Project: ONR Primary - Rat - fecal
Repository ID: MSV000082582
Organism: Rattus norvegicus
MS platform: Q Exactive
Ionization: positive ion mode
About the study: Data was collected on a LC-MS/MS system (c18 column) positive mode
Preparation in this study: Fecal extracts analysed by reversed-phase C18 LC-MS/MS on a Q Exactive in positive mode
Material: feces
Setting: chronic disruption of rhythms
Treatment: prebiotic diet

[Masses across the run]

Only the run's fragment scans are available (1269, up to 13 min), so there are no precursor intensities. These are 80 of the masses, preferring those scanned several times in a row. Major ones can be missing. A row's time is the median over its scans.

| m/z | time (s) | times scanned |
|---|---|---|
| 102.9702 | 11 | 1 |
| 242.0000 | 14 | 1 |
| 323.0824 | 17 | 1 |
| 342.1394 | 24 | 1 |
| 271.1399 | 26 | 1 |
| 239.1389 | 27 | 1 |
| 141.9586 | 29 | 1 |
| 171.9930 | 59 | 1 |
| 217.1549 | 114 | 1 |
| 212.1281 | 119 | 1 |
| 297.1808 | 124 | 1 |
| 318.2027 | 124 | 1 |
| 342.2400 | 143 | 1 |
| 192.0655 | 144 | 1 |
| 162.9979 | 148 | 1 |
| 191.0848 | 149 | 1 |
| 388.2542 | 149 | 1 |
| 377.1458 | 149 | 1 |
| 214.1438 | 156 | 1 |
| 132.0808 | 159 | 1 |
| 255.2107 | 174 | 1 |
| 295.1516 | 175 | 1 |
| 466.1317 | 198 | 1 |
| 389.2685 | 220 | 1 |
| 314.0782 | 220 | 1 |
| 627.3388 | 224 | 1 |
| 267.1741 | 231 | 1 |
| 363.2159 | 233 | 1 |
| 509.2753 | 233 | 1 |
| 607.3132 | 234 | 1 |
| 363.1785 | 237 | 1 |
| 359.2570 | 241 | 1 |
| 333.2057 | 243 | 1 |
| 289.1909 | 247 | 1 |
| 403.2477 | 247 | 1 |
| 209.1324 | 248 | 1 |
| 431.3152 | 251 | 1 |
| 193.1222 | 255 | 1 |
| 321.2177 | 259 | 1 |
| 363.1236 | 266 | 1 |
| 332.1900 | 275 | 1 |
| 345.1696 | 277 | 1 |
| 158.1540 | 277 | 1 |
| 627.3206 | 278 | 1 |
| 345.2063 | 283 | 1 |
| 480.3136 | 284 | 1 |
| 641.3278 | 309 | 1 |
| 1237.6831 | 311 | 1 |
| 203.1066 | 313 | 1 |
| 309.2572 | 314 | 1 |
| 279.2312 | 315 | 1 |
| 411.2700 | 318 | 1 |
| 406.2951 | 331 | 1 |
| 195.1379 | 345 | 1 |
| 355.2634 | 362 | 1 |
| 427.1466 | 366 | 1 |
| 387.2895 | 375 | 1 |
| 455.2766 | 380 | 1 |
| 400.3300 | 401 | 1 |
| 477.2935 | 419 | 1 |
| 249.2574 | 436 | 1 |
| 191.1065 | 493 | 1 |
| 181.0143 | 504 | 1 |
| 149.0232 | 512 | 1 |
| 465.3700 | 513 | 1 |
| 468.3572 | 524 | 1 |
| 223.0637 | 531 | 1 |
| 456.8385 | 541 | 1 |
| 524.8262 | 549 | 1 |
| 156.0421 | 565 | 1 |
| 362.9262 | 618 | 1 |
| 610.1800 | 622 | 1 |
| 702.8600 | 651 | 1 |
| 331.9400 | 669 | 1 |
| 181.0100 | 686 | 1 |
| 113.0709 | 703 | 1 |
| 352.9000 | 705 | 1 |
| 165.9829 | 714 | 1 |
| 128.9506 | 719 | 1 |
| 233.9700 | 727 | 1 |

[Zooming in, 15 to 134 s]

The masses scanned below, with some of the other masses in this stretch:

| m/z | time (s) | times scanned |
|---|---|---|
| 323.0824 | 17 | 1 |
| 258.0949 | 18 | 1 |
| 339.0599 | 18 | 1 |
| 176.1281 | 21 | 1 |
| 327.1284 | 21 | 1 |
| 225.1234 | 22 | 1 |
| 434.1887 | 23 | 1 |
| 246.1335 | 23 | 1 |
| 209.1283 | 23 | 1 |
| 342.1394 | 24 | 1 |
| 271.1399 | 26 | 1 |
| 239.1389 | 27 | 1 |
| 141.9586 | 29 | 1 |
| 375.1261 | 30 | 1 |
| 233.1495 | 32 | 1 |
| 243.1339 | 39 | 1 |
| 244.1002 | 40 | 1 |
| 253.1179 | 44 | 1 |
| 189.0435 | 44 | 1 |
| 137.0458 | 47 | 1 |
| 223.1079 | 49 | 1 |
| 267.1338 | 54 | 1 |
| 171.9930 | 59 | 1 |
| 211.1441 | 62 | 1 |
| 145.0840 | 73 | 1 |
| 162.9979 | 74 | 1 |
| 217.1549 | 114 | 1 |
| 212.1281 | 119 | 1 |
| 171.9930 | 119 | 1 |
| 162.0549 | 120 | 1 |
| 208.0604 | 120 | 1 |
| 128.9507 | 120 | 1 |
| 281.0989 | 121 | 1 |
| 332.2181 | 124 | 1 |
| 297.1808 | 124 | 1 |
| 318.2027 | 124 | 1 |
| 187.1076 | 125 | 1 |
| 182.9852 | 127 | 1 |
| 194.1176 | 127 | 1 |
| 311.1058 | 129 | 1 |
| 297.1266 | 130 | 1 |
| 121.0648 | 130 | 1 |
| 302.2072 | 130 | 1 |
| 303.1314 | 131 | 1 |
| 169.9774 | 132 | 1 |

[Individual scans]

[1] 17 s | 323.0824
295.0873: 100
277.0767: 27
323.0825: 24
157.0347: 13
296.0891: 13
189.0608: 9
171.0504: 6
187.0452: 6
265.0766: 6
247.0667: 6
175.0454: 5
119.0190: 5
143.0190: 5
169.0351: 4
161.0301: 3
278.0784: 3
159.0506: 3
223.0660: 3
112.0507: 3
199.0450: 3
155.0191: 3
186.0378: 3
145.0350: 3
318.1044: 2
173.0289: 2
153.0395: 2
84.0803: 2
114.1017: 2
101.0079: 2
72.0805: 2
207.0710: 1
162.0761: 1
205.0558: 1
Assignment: Precursor loses CO to 295.0873, CH2O2 to 277.0767. Formula: undetermined. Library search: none.

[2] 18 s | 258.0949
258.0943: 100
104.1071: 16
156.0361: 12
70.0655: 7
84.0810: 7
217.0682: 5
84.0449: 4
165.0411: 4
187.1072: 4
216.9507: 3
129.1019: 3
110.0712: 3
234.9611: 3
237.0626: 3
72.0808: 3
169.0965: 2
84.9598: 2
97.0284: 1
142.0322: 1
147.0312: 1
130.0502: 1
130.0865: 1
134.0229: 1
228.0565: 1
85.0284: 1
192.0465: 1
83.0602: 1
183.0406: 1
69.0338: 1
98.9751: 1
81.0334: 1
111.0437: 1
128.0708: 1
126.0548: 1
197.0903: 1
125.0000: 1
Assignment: Tentative composition C9H17NNaO6+. Another ion of the same compound would help confirm this.
Peak formulas, by exact mass: 69.0338 C4H5O+ | 70.0655 C4H8N+ | 72.0808 C4H10N+ | 81.0334 C5H5O+ | 84.0449 C4H6NO+ | 84.0810 C5H10N+ | 85.0284 C4H5O2+ | 97.0284 C5H5O2+ | 104.1071 C5H14NO+ | 111.0437 C6H7O2+ | 126.0548 C6H8NO2+ | 128.0708 C6H10NO2+ | 130.0502 C5H8NO3+ | 130.0865 C6H12NO2+ | 134.0229 C7H4NO2+ | 217.0682 C7H14NaO6+ loss of C2H3N | 258.0943 C9H17NNaO6+ precursor

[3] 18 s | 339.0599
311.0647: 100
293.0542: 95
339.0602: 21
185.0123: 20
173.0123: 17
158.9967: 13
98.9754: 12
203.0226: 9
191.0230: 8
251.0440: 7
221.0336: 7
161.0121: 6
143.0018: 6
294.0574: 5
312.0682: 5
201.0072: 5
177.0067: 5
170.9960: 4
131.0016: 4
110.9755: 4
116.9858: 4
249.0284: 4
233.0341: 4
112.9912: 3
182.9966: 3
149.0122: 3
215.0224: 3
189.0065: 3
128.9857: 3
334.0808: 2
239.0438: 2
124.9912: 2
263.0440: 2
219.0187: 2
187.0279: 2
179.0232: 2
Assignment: Reads as metal adduct ion.

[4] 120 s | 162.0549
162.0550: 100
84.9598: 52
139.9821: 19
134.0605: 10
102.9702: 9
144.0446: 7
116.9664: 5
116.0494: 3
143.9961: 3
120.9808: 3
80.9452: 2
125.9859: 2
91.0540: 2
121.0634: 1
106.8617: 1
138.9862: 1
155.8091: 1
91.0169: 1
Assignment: Tentative composition C9H8NO2+.

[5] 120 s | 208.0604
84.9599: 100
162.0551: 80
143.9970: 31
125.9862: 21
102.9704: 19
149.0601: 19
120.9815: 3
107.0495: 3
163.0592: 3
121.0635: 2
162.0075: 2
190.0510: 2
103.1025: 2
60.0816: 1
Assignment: C10H10NO4+; most likely C10H9NO4 as [M+H]+. No structure assigned. Some main peaks are unassigned, so the spectrum may be mixed.

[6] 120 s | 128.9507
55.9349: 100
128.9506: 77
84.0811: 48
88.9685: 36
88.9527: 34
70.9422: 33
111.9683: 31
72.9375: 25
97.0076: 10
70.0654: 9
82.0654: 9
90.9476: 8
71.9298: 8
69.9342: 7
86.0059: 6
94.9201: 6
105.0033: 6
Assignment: Reads as inorganic or metal-containing ion.

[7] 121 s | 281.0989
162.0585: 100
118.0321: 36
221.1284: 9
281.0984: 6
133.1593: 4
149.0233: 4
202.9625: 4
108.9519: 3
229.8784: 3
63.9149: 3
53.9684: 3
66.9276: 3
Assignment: Tentatively H-met-met-oh, CSCCC(N)C(=O)NC(CCSC)C(=O)O or a related isomer (C10H20N2O3S2, [M+H]+). A better scan would help confirm this.
Peak formulas, by exact mass: 118.0321 C4H8NOS+ | 162.0585 C6H12NO2S+ | 281.0984 C10H21N2O3S2+ precursor

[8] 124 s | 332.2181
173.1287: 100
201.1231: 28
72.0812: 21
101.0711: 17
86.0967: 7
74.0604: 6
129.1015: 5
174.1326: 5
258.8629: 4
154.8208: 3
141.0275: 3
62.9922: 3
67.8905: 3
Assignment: C15H30N3O5+; most likely C15H29N3O5 as [M+H]+. No structure assigned.
Chance of each structure for C15H29N3O5 [M+H]+: Thr-Val-Leu, CC(C)CC(NC(=O)C(NC(=O)C(N)C(C)O)C(C)C)C(=O)O (21%) | Thr-Val-Ile, CCC(C)C(NC(=O)C(NC(=O)C(N)C(C)O)C(C)C)C(=O)O (9%) | other (70%)
Peak formulas, by exact mass: 72.0812 C4H10N+ | 74.0604 C3H8NO+ | 86.0967 C5H12N+ | 101.0711 C4H9N2O+ | 129.1015 C6H13N2O+ | 173.1287 C8H17N2O2+ | 201.1231 C9H17N2O3+

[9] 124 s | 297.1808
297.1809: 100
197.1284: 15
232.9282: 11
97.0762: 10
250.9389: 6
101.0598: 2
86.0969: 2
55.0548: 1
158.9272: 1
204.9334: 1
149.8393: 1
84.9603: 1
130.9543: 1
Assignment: Tentative composition C15H25N2O4+.
Peak formulas, by exact mass: 55.0548 C4H7+ | 86.0969 C5H12N+ | 97.0762 C5H9N2+ | 101.0598 C5H9O2+ | 197.1284 C10H17N2O2+ | 297.1809 C15H25N2O4+ precursor

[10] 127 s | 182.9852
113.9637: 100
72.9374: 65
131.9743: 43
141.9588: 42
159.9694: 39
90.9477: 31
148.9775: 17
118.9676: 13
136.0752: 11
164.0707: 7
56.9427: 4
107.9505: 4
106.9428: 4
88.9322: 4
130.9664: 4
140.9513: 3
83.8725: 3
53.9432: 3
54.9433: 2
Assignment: Reads as inorganic or metal-containing ion.

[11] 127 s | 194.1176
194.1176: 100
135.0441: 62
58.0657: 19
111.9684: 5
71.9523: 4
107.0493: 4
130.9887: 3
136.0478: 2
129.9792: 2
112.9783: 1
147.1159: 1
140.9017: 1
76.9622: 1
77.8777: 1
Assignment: Tentatively (4-carboxyphenyl)methyl-trimethylazanium, C[N+](C)(C)Cc1ccc(C(=O)O)cc1 or a related isomer (C11H16NO2, [M]+).
Chance of each structure for C11H16NO2 [M]+: (4-carboxyphenyl)methyl-trimethylazanium, C[N+](C)(C)Cc1ccc(C(=O)O)cc1 (48%) | (3-carboxyphenyl)methyl-trimethylazanium, C[N+](C)(C)Cc1cccc(C(=O)O)c1 (6%) | other (46%)
Peak formulas, by exact mass: 58.0657 C3H8N+ | 107.0493 C7H7O+ loss of C4H9NO | 135.0441 C8H7O2+ loss of C3H9N | 194.1176 C11H16NO2+ precursor

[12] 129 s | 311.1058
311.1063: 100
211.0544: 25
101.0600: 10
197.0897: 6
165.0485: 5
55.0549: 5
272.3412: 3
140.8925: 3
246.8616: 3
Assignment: Precursor loses C6H10O4 to 165.0485. Low-mass fragments fit 101.0600 C5H9O2+, 55.0549 C4H7+. Tentative formulas, best first: C14H19N2O4S+ 0.45; C22H15O2+ 0.08. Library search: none.

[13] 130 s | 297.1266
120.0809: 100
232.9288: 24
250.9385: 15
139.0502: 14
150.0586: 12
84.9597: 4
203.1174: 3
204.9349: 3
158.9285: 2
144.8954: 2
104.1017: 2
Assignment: Likely H-Phe-Met-OH, CSCCC(NC(=O)C(N)Cc1ccccc1)C(=O)O or a close isomer (C14H20N2O3S, [M+H]+).
Peak formulas, by exact mass: 120.0809 C8H10N+ | 139.0502 C6H7N2O2+ | 150.0586 C5H12NO2S+

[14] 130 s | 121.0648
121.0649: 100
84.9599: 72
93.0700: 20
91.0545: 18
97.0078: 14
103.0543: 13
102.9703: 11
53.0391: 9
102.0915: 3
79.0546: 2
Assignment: The ion is C8H9O+.

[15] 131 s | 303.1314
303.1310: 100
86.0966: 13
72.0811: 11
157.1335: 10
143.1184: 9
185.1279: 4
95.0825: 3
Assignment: Likely Tyrosyl-Valine, CC(C)C(NC(=O)C(N)Cc1ccc(O)cc1)C(=O)O or a close isomer (C14H20N2O4, [M+Na]+). Another ion of the same compound would help confirm this.
Peak formulas, by exact mass: 72.0811 C4H10N+ | 86.0966 C5H12N+ | 143.1184 C7H15N2O+ | 157.1335 C8H17N2O+ | 185.1279 C9H17N2O2+ | 303.1310 C14H20N2NaO4+ precursor

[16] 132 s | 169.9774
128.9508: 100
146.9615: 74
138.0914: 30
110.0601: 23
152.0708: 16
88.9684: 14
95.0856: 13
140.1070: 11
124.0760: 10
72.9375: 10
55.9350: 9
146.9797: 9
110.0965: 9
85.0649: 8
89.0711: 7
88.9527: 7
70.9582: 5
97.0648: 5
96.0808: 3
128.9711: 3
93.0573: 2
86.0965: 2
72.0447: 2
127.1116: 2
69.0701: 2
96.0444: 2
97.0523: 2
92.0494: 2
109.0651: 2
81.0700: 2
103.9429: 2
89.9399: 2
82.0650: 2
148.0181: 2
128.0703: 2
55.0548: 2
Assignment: Reads as iron adduct ion (FeC4H6N2O2+).

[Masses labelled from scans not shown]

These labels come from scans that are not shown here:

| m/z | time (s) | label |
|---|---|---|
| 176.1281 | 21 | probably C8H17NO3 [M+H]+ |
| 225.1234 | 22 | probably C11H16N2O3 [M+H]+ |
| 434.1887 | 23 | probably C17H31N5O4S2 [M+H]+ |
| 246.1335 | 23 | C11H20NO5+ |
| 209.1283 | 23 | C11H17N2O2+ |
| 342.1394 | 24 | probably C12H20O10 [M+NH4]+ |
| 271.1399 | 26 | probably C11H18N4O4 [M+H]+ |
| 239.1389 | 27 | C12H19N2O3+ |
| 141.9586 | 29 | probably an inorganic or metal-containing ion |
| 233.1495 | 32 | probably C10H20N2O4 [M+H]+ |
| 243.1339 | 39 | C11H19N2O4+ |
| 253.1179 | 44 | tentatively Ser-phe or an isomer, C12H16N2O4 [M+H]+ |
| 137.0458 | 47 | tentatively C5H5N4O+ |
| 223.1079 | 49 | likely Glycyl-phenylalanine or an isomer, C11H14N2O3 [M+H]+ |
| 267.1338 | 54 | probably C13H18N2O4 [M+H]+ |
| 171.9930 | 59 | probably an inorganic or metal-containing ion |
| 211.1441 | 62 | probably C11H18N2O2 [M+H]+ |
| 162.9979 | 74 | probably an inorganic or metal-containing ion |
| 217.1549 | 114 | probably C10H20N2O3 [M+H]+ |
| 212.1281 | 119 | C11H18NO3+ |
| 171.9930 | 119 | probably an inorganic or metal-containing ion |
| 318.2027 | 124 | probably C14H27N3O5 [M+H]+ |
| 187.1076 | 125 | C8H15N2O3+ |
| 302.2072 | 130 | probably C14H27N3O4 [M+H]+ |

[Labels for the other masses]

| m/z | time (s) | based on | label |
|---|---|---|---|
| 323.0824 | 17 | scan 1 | no label |
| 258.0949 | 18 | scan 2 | tentatively C9H17NNaO6+ |
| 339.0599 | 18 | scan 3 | probably a metal adduct ion |
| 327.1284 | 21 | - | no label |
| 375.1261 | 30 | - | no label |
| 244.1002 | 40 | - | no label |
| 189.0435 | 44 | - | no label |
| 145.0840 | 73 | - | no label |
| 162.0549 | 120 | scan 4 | tentatively C9H8NO2+ |
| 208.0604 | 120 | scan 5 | probably C10H9NO4 [M+H]+ (the spectrum may be mixed) |
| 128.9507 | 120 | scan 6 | probably an inorganic or metal-containing ion |
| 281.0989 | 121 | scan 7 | tentatively H-met-met-oh or an isomer, C10H20N2O3S2 [M+H]+ |
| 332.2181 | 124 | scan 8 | probably C15H29N3O5 [M+H]+ |
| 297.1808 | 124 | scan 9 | tentatively C15H25N2O4+ |
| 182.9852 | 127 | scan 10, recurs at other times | probably an inorganic or metal-containing ion (perhaps background, or a peak's tail) |
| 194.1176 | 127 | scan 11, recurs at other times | tentatively (4-carboxyphenyl)methyl-trimethylazanium or an isomer, C11H16NO2 [M]+, usually a lab contaminant (perhaps background, or a peak's tail) |
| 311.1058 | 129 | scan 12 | no label |
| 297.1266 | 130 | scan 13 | likely H-Phe-Met-OH or an isomer, C14H20N2O3S [M+H]+ |
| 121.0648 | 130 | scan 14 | probably C8H9O+ |
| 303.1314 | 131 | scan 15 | likely Tyrosyl-Valine or an isomer, C14H20N2O4 [M+Na]+ |
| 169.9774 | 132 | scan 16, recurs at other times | probably an iron adduct ion (perhaps background, or a peak's tail) |